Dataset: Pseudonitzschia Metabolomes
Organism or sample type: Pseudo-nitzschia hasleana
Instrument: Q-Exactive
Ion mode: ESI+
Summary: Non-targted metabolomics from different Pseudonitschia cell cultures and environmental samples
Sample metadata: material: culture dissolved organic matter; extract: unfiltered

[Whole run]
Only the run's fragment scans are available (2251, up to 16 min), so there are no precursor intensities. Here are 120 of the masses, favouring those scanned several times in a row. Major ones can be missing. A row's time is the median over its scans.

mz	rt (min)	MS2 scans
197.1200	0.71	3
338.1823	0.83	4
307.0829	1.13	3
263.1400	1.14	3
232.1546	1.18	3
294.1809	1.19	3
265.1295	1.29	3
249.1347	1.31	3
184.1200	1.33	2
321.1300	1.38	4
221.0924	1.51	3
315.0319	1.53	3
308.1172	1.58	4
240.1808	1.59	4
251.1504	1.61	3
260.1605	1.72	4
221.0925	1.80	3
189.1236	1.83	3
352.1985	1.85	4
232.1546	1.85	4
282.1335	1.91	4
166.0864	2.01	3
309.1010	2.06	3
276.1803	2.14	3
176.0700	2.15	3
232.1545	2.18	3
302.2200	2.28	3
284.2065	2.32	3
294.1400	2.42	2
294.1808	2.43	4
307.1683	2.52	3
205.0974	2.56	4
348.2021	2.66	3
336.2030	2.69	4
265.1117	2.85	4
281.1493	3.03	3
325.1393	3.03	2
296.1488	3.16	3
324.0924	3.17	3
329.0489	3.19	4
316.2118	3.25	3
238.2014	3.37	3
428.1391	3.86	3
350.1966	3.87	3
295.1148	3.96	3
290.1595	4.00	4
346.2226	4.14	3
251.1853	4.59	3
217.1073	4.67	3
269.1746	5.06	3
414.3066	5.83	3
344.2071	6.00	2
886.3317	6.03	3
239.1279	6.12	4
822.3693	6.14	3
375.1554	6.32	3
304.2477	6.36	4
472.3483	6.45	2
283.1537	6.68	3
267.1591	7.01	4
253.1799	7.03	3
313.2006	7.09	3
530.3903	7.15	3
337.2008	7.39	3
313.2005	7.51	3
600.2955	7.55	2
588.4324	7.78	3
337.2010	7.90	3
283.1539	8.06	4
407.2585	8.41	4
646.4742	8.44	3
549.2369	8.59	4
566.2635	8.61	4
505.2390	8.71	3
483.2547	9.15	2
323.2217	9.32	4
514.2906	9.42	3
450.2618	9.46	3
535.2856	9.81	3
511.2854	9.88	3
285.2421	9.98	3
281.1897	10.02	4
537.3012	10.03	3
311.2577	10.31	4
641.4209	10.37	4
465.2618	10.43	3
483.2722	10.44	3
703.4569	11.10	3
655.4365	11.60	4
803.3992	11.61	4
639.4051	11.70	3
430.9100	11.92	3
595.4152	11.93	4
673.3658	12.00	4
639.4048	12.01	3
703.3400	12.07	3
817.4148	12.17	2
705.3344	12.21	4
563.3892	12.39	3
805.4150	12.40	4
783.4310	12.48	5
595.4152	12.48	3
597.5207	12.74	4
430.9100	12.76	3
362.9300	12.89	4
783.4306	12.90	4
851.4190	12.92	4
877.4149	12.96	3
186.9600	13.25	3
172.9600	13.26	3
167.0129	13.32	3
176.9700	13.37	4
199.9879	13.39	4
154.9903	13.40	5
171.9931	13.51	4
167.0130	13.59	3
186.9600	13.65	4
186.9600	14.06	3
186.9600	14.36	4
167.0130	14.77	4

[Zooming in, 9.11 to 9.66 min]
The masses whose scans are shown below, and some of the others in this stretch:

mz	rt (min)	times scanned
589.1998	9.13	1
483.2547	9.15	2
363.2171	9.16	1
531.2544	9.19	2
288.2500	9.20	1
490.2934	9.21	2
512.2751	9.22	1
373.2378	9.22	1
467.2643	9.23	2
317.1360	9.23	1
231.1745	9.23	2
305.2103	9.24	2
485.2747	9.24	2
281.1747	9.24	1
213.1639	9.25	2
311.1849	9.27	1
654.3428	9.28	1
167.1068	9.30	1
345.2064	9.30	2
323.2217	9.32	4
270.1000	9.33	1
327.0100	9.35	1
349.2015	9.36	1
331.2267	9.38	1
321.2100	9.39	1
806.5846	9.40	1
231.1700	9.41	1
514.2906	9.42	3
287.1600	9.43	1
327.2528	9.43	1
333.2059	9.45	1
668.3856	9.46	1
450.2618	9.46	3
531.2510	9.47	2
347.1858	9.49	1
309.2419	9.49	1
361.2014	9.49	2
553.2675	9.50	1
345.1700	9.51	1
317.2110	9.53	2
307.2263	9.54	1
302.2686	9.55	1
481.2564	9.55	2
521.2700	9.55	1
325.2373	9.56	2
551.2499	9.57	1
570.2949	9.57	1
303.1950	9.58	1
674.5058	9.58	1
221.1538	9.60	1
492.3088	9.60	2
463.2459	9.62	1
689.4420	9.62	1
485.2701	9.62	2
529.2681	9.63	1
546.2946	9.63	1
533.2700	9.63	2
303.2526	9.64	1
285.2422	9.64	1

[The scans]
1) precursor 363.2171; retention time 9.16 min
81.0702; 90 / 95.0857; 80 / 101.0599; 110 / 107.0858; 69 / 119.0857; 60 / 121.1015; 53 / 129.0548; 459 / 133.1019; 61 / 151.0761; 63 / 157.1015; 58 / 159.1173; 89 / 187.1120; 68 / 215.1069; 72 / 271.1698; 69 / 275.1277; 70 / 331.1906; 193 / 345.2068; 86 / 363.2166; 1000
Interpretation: Ion C21H31O5+, likely [M+H]+ of C21H30O5; structure open. (p = 0.83).
Fragment ions: m/z 81.0702 C6H9+ | m/z 95.0857 C7H11+ | m/z 101.0599 C5H9O2+ | m/z 107.0858 C8H11+ | m/z 119.0857 C9H11+ | m/z 121.1015 C9H13+ | m/z 129.0548 C6H9O3+ | m/z 133.1019 C10H13+ | m/z 151.0761 C9H11O2+ | m/z 157.1015 C12H13+ | m/z 159.1173 C12H15+ | m/z 187.1120 C13H15O+ | m/z 215.1069 C14H15O2+ | m/z 271.1698 C18H23O2+ (loss of C3H8O3) | m/z 275.1277 C16H19O4+ (loss of C5H12O) | m/z 331.1906 C20H27O4+ (loss of CH4O) | m/z 345.2068 C21H29O4+ (loss of H2O) | m/z 363.2166 precursor

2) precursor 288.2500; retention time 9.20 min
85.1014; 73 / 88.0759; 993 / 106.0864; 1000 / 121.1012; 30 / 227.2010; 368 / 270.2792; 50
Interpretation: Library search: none. Formula: undetermined. Fragments with one fitting formula: 88.0759 C4H10NO+, 85.1014 C6H13+.

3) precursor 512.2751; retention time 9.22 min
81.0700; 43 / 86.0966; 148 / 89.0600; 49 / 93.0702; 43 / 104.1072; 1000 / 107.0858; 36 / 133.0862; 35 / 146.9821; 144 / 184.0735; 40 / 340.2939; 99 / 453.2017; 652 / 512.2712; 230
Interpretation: Tentatively the lipid LPC 16:3 (C24H44NO7P, [M+Na]+). (p = 0.51).
Fragment ions: m/z 81.0700 C6H9+ | m/z 86.0966 C5H12N+ | m/z 93.0702 C7H9+ | m/z 104.1072 C5H14NO+ | m/z 146.9821 C2H5NaO4P+ | m/z 453.2017 C21H35NaO7P+ (loss of C3H9N) | m/z 512.2712 precursor

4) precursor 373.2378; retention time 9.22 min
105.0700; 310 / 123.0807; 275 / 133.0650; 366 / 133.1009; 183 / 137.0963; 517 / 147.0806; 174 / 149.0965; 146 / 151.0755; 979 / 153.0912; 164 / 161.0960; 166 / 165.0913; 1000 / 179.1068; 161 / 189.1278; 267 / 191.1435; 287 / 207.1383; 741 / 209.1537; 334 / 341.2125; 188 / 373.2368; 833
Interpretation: Ion formula C23H33O4+; adduct and structure open. (p = 0.99).
Fragment ions: m/z 105.0700 C8H9+ | m/z 123.0807 C8H11O+ | m/z 133.0650 C9H9O+ | m/z 133.1009 C10H13+ | m/z 137.0963 C9H13O+ | m/z 147.0806 C10H11O+ | m/z 149.0965 C10H13O+ | m/z 151.0755 C9H11O2+ | m/z 153.0912 C9H13O2+ | m/z 161.0960 C11H13O+ | m/z 165.0913 C10H13O2+ | m/z 179.1068 C11H15O2+ | m/z 189.1278 C13H17O+ | m/z 191.1435 C13H19O+ | m/z 207.1383 C13H19O2+ | m/z 209.1537 C13H21O2+ | m/z 341.2125 C22H29O3+ (loss of CH4O) | m/z 373.2368 precursor

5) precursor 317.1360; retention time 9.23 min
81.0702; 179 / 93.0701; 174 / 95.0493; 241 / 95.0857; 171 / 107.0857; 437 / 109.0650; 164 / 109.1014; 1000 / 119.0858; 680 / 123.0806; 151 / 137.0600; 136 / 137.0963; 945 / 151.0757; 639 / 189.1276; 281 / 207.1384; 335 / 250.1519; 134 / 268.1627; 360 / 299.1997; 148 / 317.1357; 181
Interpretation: Tentative composition C16H22NaO5+. (p = 0.53).
Fragment ions: m/z 81.0702 C6H9+ | m/z 93.0701 C7H9+ | m/z 95.0493 C6H7O+ | m/z 95.0857 C7H11+ | m/z 107.0857 C8H11+ | m/z 109.0650 C7H9O+ | m/z 109.1014 C8H13+ | m/z 119.0858 C9H11+ | m/z 123.0806 C8H11O+ | m/z 137.0600 C8H9O2+ | m/z 137.0963 C9H13O+ | m/z 151.0757 C9H11O2+ | m/z 189.1276 C13H17O+ | m/z 207.1384 C13H19O2+ | m/z 317.1357 precursor

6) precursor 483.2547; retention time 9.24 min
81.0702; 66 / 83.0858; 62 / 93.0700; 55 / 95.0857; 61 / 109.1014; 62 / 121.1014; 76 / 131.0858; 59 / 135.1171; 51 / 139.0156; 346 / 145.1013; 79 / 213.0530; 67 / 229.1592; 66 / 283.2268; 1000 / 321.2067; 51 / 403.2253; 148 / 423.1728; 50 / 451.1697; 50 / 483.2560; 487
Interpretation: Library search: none. Formula: undetermined. Fragments with one fitting formula: 145.1013 C11H13+, 135.1171 C10H15+, 131.0858 C10H11+, 121.1014 C9H13+, 109.1014 C8H13+, 95.0857 C7H11+, 93.0700 C7H9+, 83.0858 C6H11+, 81.0702 C6H9+.

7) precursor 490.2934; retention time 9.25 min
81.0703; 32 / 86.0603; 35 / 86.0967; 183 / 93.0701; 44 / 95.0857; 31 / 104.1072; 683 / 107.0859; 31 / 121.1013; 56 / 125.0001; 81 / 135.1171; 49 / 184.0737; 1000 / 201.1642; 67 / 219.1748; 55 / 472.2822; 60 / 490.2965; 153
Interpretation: Comes out with scan 3, and together they fit one molecule, C24H44NO7P, as [M+Na]+ there and [M+H]+ here. Lipid: LPC 16:3 (C24H44NO7P, [M+H]+).
Fragment ions: m/z 86.0967 C5H12N+ | m/z 93.0701 C7H9+ | m/z 104.1072 C5H14NO+ | m/z 121.1013 C9H13+ | m/z 125.0001 C2H6O4P+ | m/z 135.1171 C10H15+ | m/z 184.0737 C5H15NO4P+ | m/z 201.1642 C15H21+ | m/z 219.1748 C15H23O+ | m/z 472.2822 C24H43NO6P+ (loss of H2O) | m/z 490.2965 precursor

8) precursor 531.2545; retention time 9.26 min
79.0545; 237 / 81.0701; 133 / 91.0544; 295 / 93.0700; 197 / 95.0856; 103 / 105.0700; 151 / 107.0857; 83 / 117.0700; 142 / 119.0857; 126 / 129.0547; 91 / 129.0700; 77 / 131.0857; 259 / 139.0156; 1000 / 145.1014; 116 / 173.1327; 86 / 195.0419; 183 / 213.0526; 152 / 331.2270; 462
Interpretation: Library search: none. Ranked ion formulas (unconfirmed): C26H44O7PS+, score 0.09. Fragments with one fitting formula: 173.1327 C13H17+, 145.1014 C11H13+, 131.0857 C10H11+, 129.0700 C10H9+, 129.0547 C6H9O3+, 119.0857 C9H11+, 117.0700 C9H9+, 107.0857 C8H11+, 105.0700 C8H9+, 95.0856 C7H11+, 93.0700 C7H9+, 91.0544 C7H7+, 81.0701 C6H9+, 79.0545 C6H7+. Commonly read as 91.0544 (benzyl or tropylium), though other structures fit.

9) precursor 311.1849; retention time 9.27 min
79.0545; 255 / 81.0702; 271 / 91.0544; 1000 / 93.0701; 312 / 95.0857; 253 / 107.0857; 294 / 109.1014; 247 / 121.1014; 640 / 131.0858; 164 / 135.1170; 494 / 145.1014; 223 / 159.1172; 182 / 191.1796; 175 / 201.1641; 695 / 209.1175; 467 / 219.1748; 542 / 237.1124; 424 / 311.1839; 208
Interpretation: Tentative composition C17H27O5+. A better scan would help confirm this. (p = 0.85).
Fragment ions: m/z 79.0545 C6H7+ | m/z 81.0702 C6H9+ | m/z 91.0544 C7H7+ | m/z 93.0701 C7H9+ | m/z 95.0857 C7H11+ | m/z 107.0857 C8H11+ | m/z 109.1014 C8H13+ | m/z 121.1014 C9H13+ | m/z 131.0858 C10H11+ | m/z 135.1170 C10H15+ | m/z 145.1014 C11H13+ | m/z 159.1172 C12H15+ | m/z 191.1796 C14H23+ | m/z 201.1641 C15H21+ | m/z 209.1175 C12H17O3+ | m/z 219.1748 C15H23O+ (loss of C2H4O4) | m/z 237.1124 C13H17O4+ (loss of C4H10O) | m/z 311.1839 precursor

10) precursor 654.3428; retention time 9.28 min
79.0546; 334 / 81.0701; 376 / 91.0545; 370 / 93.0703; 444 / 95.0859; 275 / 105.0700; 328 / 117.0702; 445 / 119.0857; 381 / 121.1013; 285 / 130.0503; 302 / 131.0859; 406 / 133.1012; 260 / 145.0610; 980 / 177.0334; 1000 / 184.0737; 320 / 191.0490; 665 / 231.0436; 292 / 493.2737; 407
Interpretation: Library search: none. Formula: undetermined. Fragments with one fitting formula: 145.0610 C5H9N2O3+, 133.1012 C10H13+, 131.0859 C10H11+, 130.0503 C5H8NO3+, 121.1013 C9H13+, 119.0857 C9H11+, 117.0702 C9H9+, 105.0700 C8H9+, 95.0859 C7H11+, 93.0703 C7H9+, 91.0545 C7H7+, 81.0701 C6H9+, 79.0546 C6H7+. Commonly read as 91.0545 (benzyl or tropylium), though other structures fit.

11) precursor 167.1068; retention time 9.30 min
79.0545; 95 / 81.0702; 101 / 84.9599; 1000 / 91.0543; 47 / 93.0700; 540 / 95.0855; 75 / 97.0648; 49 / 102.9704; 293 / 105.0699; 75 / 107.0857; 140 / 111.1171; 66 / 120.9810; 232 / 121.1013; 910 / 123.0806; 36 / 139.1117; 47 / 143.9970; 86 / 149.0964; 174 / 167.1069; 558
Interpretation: Ion formula C10H15O2+; adduct and structure open. (p = 0.97).
Fragment ions: m/z 79.0545 C6H7+ (loss of C4H8O2) | m/z 81.0702 C6H9+ (loss of C4H6O2) | m/z 91.0543 C7H7+ (loss of C3H8O2) | m/z 93.0700 C7H9+ (loss of C3H6O2) | m/z 95.0855 C7H11+ (loss of C3H4O2) | m/z 97.0648 C6H9O+ (loss of C4H6O) | m/z 105.0699 C8H9+ (loss of C2H6O2) | m/z 107.0857 C8H11+ (loss of C2H4O2) | m/z 111.1171 C8H15+ (loss of C2O2) | m/z 121.1013 C9H13+ (loss of CH2O2) | m/z 139.1117 C9H15O+ (loss of CO) | m/z 149.0964 C10H13O+ (loss of H2O) | m/z 167.1069 precursor
Possible structures for C10H14O2 [M+H]+ (probability): Camphorquinone, CC12CCC(C(=O)C1=O)C2(C)C, p=0.38 | other, p=0.62

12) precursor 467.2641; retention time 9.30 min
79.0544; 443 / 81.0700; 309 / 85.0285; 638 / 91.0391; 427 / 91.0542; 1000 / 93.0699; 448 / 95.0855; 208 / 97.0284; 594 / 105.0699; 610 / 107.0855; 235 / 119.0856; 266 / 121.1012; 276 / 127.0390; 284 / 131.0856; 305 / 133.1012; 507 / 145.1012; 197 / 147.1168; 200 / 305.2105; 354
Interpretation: Probably MGMG 16:4, C25H40O9, as [M+H-H2O]+. (p = 0.78).
Fragment ions: m/z 79.0544 C6H7+ | m/z 81.0700 C6H9+ | m/z 85.0285 C4H5O2+ | m/z 91.0391 C3H7O3+ | m/z 91.0542 C7H7+ | m/z 93.0699 C7H9+ | m/z 95.0855 C7H11+ | m/z 97.0284 C5H5O2+ | m/z 105.0699 C8H9+ | m/z 107.0855 C8H11+ | m/z 119.0856 C9H11+ | m/z 121.1012 C9H13+ | m/z 127.0390 C6H7O3+ | m/z 131.0856 C10H11+ | m/z 133.1012 C10H13+ | m/z 145.1012 C11H13+ | m/z 147.1168 C11H15+ | m/z 305.2105 C19H29O3+

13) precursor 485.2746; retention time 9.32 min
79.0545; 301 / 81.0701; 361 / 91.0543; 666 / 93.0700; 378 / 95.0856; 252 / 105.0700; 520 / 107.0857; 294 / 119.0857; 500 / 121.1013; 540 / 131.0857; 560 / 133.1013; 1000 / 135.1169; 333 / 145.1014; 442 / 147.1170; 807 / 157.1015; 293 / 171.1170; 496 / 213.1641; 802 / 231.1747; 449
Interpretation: Comes out with scan 12, and together they fit one molecule, C25H40O9, as [M+H-H2O]+ there and [M+H]+ here. Tentatively the lipid MGMG 16:4 (C25H40O9, [M+H]+). (p = 0.60).
Fragment ions: m/z 79.0545 C6H7+ | m/z 81.0701 C6H9+ | m/z 91.0543 C7H7+ | m/z 93.0700 C7H9+ | m/z 95.0856 C7H11+ | m/z 105.0700 C8H9+ | m/z 107.0857 C8H11+ | m/z 119.0857 C9H11+ | m/z 121.1013 C9H13+ | m/z 131.0857 C10H11+ | m/z 133.1013 C10H13+ | m/z 135.1169 C10H15+ | m/z 145.1014 C11H13+ | m/z 147.1170 C11H15+ | m/z 157.1015 C12H13+ | m/z 171.1170 C13H15+ | m/z 213.1641 C16H21+ | m/z 231.1747 C16H23O+

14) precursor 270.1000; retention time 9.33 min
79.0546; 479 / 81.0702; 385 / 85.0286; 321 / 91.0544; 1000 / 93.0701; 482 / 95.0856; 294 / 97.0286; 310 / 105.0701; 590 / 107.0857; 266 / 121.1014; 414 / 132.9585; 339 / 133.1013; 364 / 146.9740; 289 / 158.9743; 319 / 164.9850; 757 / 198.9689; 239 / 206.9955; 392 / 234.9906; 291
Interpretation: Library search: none. Formula: undetermined. Fragments with one fitting formula: 133.1013 C10H13+, 121.1014 C9H13+, 107.0857 C8H11+, 105.0701 C8H9+, 97.0286 C5H5O2+, 95.0856 C7H11+, 93.0701 C7H9+, 91.0544 C7H7+, 85.0286 C4H5O2+, 81.0702 C6H9+, 79.0546 C6H7+. Commonly read as 91.0544 (benzyl or tropylium), though other structures fit.

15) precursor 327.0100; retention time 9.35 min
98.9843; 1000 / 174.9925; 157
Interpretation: Tentative composition C9H19Cl3O4P+. (p = 0.80).
Possible structures for C9H18Cl3O4P [M+H]+ (probability): Tris(2-chloropropyl) phosphate, CC(Cl)COP(=O)(OCC(C)Cl)OCC(C)Cl, p=0.38 | Tris(1-chloro-2-propyl)phosphate, CC(CCl)OP(=O)(OC(C)CCl)OC(C)CCl, p=0.17 | bis(1-chloropropan-2-yl) 2-chloropropyl phosphate, CC(Cl)COP(=O)(OC(C)CCl)OC(C)CCl, p=0.06 | 1-chloropropan-2-yl bis(2-chloropropyl) phosphate, CC(Cl)COP(=O)(OCC(C)Cl)OC(C)CCl, p=0.04 | Tris(3-chloropropyl) phosphate, O=P(OCCCCl)(OCCCCl)OCCCCl, p=0.04 | other, p=0.31

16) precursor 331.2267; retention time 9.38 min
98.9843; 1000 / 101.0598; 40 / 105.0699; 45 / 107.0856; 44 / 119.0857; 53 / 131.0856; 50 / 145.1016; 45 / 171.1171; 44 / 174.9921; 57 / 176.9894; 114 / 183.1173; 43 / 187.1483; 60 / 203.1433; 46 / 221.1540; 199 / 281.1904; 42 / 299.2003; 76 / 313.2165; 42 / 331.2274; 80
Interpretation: Ion formula C21H31O3+; adduct and structure open. Much of the strong signal is not assigned to this ion.

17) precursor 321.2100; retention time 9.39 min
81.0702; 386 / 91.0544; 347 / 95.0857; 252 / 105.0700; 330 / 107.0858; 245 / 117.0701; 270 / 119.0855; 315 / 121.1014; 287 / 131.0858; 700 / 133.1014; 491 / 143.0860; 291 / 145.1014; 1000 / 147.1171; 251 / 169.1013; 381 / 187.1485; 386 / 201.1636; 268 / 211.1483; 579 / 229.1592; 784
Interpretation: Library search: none. Formula: undetermined. Fragments with one fitting formula: 147.1171 C11H15+, 145.1014 C11H13+, 143.0860 C11H11+, 133.1014 C10H13+, 131.0858 C10H11+, 121.1014 C9H13+, 119.0855 C9H11+, 117.0701 C9H9+, 107.0858 C8H11+, 105.0700 C8H9+, 95.0857 C7H11+, 91.0544 C7H7+, 81.0702 C6H9+. Commonly read as 91.0544 (benzyl or tropylium), though other structures fit.

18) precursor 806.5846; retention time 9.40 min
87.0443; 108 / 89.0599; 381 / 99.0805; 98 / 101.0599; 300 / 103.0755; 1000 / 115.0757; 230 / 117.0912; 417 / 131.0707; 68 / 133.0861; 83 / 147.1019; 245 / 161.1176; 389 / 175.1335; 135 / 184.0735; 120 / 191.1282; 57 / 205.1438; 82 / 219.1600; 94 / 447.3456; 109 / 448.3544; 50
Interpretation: Tentative composition C39H84NO15+. (p = 0.65).
Fragment ions: m/z 87.0443 C4H7O2+ | m/z 89.0599 C4H9O2+ | m/z 99.0805 C6H11O+ | m/z 101.0599 C5H9O2+ | m/z 103.0755 C5H11O2+ | m/z 115.0757 C6H11O2+ | m/z 117.0912 C6H13O2+ | m/z 131.0707 C6H11O3+ | m/z 133.0861 C6H13O3+ | m/z 147.1019 C7H15O3+ | m/z 161.1176 C8H17O3+ | m/z 175.1335 C9H19O3+ | m/z 191.1282 C9H19O4+ | m/z 205.1438 C10H21O4+ | m/z 219.1600 C11H23O4+

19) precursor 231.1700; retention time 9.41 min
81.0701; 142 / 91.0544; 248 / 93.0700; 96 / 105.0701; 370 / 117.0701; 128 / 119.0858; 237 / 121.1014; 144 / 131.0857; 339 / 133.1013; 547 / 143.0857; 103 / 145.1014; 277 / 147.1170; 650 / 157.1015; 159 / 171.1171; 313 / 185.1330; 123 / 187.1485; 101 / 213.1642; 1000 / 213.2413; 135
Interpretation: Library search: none. Formula: undetermined. Fragments with one fitting formula: 81.0701 C6H9+.

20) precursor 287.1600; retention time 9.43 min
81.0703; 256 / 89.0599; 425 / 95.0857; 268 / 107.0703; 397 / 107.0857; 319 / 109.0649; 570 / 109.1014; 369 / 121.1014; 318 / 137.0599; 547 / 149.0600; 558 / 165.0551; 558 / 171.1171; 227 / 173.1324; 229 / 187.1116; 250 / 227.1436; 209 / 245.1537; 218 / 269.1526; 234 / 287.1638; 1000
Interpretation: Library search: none. Formula: undetermined. Fragments with one fitting formula: 173.1324 C13H17+, 121.1014 C9H13+, 109.1014 C8H13+, 109.0649 C7H9O+, 107.0857 C8H11+, 107.0703 C4H11O3+, 95.0857 C7H11+, 89.0599 C4H9O2+, 81.0703 C6H9+. Commonly read as 89.0599 (polyethylene glycol unit), though other structures fit.

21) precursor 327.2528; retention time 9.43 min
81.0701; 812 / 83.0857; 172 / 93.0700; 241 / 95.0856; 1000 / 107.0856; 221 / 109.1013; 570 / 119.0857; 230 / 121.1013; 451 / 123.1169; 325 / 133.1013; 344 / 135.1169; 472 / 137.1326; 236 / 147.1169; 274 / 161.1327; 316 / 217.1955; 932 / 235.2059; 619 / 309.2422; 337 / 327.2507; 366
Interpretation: Tentatively the lipid MG 16:2 (C19H34O4, [M+H]+). (p = 0.68).
Fragment ions: m/z 81.0701 C6H9+ | m/z 83.0857 C6H11+ | m/z 93.0700 C7H9+ | m/z 95.0856 C7H11+ | m/z 107.0856 C8H11+ | m/z 109.1013 C8H13+ | m/z 119.0857 C9H11+ | m/z 121.1013 C9H13+ | m/z 123.1169 C9H15+ | m/z 133.1013 C10H13+ | m/z 135.1169 C10H15+ | m/z 137.1326 C10H17+ | m/z 147.1169 C11H15+ | m/z 161.1327 C12H17+ | m/z 217.1955 C16H25+ | m/z 235.2059 C16H27O+ (loss of C3H8O3) | m/z 309.2422 C19H33O3+ (loss of H2O) | m/z 327.2507 precursor

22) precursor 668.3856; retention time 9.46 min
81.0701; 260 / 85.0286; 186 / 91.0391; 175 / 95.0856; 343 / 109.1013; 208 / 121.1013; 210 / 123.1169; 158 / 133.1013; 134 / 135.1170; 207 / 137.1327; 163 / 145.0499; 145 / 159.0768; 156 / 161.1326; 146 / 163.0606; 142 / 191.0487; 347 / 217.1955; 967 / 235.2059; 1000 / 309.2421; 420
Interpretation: Tentative composition C31H58NO14+.
Fragment ions: m/z 81.0701 C6H9+ | m/z 85.0286 C4H5O2+ | m/z 91.0391 C3H7O3+ | m/z 95.0856 C7H11+ | m/z 109.1013 C8H13+ | m/z 121.1013 C9H13+ | m/z 123.1169 C9H15+ | m/z 133.1013 C10H13+ | m/z 135.1170 C10H15+ | m/z 137.1327 C10H17+ | m/z 145.0499 C6H9O4+ | m/z 161.1326 C12H17+ | m/z 163.0606 C6H11O5+ | m/z 217.1955 C16H25+ | m/z 235.2059 C16H27O+ | m/z 309.2421 C19H33O3+

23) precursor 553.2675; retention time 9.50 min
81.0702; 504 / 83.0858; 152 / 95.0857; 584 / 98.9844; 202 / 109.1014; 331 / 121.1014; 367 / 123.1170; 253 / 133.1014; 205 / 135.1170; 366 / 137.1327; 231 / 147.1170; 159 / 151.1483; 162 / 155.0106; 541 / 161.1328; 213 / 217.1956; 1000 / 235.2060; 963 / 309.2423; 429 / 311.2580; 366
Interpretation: Tentative composition C25H45O11S+. Another ion of the same compound would help confirm this. (p = 0.81).
Fragment ions: m/z 81.0702 C6H9+ | m/z 83.0858 C6H11+ | m/z 95.0857 C7H11+ | m/z 109.1014 C8H13+ | m/z 121.1014 C9H13+ | m/z 123.1170 C9H15+ | m/z 133.1014 C10H13+ | m/z 135.1170 C10H15+ | m/z 137.1327 C10H17+ | m/z 147.1170 C11H15+ | m/z 151.1483 C11H19+ | m/z 161.1328 C12H17+ | m/z 217.1956 C16H25+ | m/z 235.2060 C16H27O+ | m/z 309.2423 C19H33O3+ | m/z 311.2580 C19H35O3+

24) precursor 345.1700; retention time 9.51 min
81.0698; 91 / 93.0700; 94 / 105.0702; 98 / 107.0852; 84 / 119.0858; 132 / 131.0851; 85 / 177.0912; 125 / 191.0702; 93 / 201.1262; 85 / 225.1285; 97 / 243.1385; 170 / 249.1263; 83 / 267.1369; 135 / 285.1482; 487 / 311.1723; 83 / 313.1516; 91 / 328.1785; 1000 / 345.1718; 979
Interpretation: Ion formula C20H25O5+; adduct and structure open.

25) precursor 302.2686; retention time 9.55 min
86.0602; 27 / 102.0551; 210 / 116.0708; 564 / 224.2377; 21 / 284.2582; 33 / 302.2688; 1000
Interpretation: Likely CCCCCCCCCCCCCNC(C(=O)O)C(C)O or a close isomer (C17H35NO3, [M+H]+). (p = 0.73).
Fragment ions: m/z 86.0602 C4H8NO+ | m/z 102.0551 C4H8NO2+ | m/z 116.0708 C5H10NO2+ | m/z 284.2582 C17H34NO2+ (loss of H2O) | m/z 302.2688 precursor

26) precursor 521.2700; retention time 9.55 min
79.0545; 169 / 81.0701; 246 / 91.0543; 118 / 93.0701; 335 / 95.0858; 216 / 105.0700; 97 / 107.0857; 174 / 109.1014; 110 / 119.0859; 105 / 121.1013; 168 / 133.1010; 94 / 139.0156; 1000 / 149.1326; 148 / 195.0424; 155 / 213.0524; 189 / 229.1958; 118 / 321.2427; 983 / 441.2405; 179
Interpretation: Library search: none. Formula: undetermined. Fragments with one fitting formula: 149.1326 C11H17+, 133.1010 C10H13+, 121.1013 C9H13+, 119.0859 C9H11+, 109.1014 C8H13+, 107.0857 C8H11+, 105.0700 C8H9+, 95.0858 C7H11+, 93.0701 C7H9+, 91.0543 C7H7+, 81.0701 C6H9+, 79.0545 C6H7+.

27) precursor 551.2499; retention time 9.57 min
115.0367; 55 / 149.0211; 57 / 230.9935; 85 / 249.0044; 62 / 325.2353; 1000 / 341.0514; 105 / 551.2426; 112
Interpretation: Probably SQMG 14:0, C23H44O11S, as [M+Na]+. (p = 0.79).
Fragment ions: m/z 115.0367 C3H8NaO3+ | m/z 249.0044 C6H10NaO7S+ | m/z 325.2353 C17H34NaO4+ | m/z 341.0514 C9H18NaO10S+

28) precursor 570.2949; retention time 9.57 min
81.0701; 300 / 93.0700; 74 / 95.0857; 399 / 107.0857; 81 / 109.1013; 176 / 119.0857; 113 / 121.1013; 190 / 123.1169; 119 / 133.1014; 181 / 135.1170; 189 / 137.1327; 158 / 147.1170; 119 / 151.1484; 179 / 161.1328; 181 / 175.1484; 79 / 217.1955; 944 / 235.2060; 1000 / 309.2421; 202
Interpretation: Ion C25H48NO11S+, likely [M+NH4]+ of C25H44O11S; structure open. (p = 0.87).
Fragment ions: m/z 81.0701 C6H9+ | m/z 93.0700 C7H9+ | m/z 95.0857 C7H11+ | m/z 107.0857 C8H11+ | m/z 109.1013 C8H13+ | m/z 119.0857 C9H11+ | m/z 121.1013 C9H13+ | m/z 123.1169 C9H15+ | m/z 133.1014 C10H13+ | m/z 135.1170 C10H15+ | m/z 137.1327 C10H17+ | m/z 147.1170 C11H15+ | m/z 151.1484 C11H19+ | m/z 161.1328 C12H17+ | m/z 175.1484 C13H19+ | m/z 217.1955 C16H25+ | m/z 235.2060 C16H27O+ | m/z 309.2421 C19H33O3+

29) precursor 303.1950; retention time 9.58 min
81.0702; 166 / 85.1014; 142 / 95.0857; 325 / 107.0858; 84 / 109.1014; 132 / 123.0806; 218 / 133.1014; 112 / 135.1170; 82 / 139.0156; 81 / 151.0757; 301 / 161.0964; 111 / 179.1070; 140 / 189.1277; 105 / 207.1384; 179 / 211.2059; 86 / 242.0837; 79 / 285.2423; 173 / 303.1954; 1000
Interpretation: Ion formula C19H27O3+; adduct and structure open. (p = 1.00).
Fragment ions: m/z 81.0702 C6H9+ | m/z 85.1014 C6H13+ | m/z 95.0857 C7H11+ | m/z 107.0858 C8H11+ | m/z 109.1014 C8H13+ | m/z 123.0806 C8H11O+ | m/z 133.1014 C10H13+ | m/z 135.1170 C10H15+ | m/z 151.0757 C9H11O2+ | m/z 161.0964 C11H13O+ | m/z 179.1070 C11H15O2+ | m/z 189.1277 C13H17O+ | m/z 207.1384 C13H19O2+ (loss of C6H8O) | m/z 303.1954 precursor

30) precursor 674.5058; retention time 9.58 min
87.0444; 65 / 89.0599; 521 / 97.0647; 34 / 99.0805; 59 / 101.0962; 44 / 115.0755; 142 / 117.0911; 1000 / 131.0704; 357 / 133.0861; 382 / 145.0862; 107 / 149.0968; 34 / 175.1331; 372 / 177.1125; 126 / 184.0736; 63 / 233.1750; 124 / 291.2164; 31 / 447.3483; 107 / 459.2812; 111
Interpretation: Likely PPG (11), CC(O)COC(C)COC(C)COC(C)COC(C)COC(C)COC(C)COC(C)COC(C)COC(C)COC(C)CO or a close isomer (C33H68O12, [M+NH4]+). (p = 0.72). Likely class: Organooxygen compounds.
Fragment ions: m/z 87.0444 C4H7O2+ | m/z 89.0599 C4H9O2+ | m/z 99.0805 C6H11O+ | m/z 101.0962 C6H13O+ | m/z 115.0755 C6H11O2+ | m/z 117.0911 C6H13O2+ | m/z 131.0704 C6H11O3+ | m/z 133.0861 C6H13O3+ | m/z 145.0862 C7H13O3+ | m/z 175.1331 C9H19O3+ | m/z 177.1125 C8H17O4+ | m/z 233.1750 C12H25O4+ | m/z 459.2812 C20H43O11+
Possible structures for C33H68O12 [M+NH4]+ (probability): PPG (11), CC(O)COC(C)COC(C)COC(C)COC(C)COC(C)COC(C)COC(C)COC(C)COC(C)COC(C)CO, p=0.48 | other, p=0.52

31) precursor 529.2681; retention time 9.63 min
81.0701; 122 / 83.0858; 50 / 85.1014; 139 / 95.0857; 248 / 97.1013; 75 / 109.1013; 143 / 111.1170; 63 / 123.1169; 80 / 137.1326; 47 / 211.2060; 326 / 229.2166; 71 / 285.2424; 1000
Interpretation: Elutes with scan 27, and the two masses fit one molecule, C23H44O11S, as [M+Na]+ there and [M+H]+ here. Probably SQMG 14:0, C23H44O11S, as [M+H]+. (p = 0.83).
Fragment ions: m/z 81.0701 C6H9+ | m/z 83.0858 C6H11+ | m/z 85.1014 C6H13+ | m/z 95.0857 C7H11+ | m/z 97.1013 C7H13+ | m/z 109.1013 C8H13+ | m/z 111.1170 C8H15+ | m/z 123.1169 C9H15+ | m/z 137.1326 C10H17+ | m/z 211.2060 C14H27O+ | m/z 229.2166 C14H29O2+ | m/z 285.2424 C17H33O3+

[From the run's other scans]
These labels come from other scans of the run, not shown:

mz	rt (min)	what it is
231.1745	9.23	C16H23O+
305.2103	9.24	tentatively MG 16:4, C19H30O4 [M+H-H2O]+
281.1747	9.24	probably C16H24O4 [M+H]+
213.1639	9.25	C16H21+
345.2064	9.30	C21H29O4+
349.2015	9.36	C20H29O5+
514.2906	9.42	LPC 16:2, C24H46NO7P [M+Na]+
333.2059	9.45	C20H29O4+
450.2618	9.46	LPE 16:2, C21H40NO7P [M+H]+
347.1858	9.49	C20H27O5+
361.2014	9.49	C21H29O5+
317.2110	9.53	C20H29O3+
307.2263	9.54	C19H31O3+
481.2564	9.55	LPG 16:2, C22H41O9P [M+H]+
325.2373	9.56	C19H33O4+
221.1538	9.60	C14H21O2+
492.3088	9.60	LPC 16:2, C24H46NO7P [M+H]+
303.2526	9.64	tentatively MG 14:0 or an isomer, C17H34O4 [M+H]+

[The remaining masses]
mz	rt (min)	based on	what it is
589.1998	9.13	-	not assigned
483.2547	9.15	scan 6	not assigned
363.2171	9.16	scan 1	probably C21H30O5 [M+H]+
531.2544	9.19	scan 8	not assigned
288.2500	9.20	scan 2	not assigned
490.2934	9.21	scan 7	LPC 16:3, C24H44NO7P [M+H]+
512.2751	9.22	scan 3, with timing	probably [M+Na]+ of the molecule that gives 490.2934 (LPC 16:3)
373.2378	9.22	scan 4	C23H33O4+
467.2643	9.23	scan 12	likely MGMG 16:4, C25H40O9 [M+H-H2O]+
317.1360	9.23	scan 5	tentatively C16H22NaO5+
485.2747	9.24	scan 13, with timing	probably [M+H]+ of the molecule that gives 467.2643 (likely MGMG 16:4)
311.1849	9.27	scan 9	tentatively C17H27O5+
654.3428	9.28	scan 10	not assigned
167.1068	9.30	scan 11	C10H15O2+
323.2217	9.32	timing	probably [M+H]+ of the molecule that gives 305.2103 (tentatively MG 16:4)
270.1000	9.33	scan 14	not assigned
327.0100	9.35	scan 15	tentatively C9H19Cl3O4P+
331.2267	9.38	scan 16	probably C21H31O3+ (the spectrum may be mixed)
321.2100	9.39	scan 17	not assigned
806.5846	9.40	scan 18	tentatively C39H84NO15+
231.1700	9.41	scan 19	not assigned
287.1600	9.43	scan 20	not assigned
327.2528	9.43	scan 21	tentatively MG 16:2, C19H34O4 [M+H]+
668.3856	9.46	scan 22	tentatively C31H58NO14+
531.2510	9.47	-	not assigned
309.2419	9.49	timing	probably [M+H-H2O]+ of the molecule that gives 327.2528 (tentatively MG 16:2)
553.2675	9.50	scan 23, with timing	probably [M+H]+ of the molecule that gives 570.2949 (C25H44O11S)
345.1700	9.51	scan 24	probably C20H25O5+
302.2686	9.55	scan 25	likely CCCCCCCCCCCCCNC(C(=O)O)C(C)O or an isomer, C17H35NO3 [M+H]+
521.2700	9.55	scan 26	not assigned
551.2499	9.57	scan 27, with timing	probably [M+Na]+ of the molecule that gives 529.2681 (likely SQMG 14:0)
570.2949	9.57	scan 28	probably C25H44O11S [M+NH4]+
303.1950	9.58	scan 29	C19H27O3+
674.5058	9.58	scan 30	likely PPG (11) or an isomer, C33H68O12 [M+NH4]+, usually a lab contaminant
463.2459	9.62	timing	probably [M+H-H2O]+ of the molecule that gives 481.2564 (LPG 16:2)
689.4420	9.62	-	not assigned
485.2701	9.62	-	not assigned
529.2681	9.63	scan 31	likely SQMG 14:0, C23H44O11S [M+H]+
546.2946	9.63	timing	probably [M+NH4]+ of the molecule that gives 529.2681 (likely SQMG 14:0)
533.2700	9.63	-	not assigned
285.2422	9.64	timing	probably [M+H-H2O]+ of the molecule that gives 303.2526 (tentatively MG 14:0 or an isomer)

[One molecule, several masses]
- At 9.21 min, 2 masses probably come from one molecule, LPC 16:3 (C24H44NO7P): 490.2934 [M+H]+ and 512.2751 [M+Na]+.
- At 9.23 min, 2 masses probably come from one molecule, likely MGMG 16:4 (C25H40O9): 467.2643 [M+H-H2O]+ and 485.2747 [M+H]+.
- At 9.24 min, 2 masses probably come from one molecule, tentatively MG 16:4 (C19H30O4): 305.2103 [M+H-H2O]+ and 323.2217 [M+H]+.
- At 9.43 min, 2 masses probably come from one molecule, tentatively MG 16:2 (C19H34O4): 327.2528 [M+H]+ and 309.2419 [M+H-H2O]+.
- At 9.55 min, 2 masses probably come from one molecule, LPG 16:2 (C22H41O9P): 481.2564 [M+H]+ and 463.2459 [M+H-H2O]+.
- At 9.57 min, 2 masses probably come from one molecule, C25H44O11S: 570.2949 [M+NH4]+ and 553.2675 [M+H]+.
- At 9.63 min, 3 masses probably come from one molecule, likely SQMG 14:0 (C23H44O11S): 529.2681 [M+H]+, 551.2499 [M+Na]+ and 546.2946 [M+NH4]+.
- At 9.64 min, 2 masses probably come from one molecule, tentatively MG 14:0 or an isomer (C17H34O4): 303.2526 [M+H]+ and 285.2422 [M+H-H2O]+.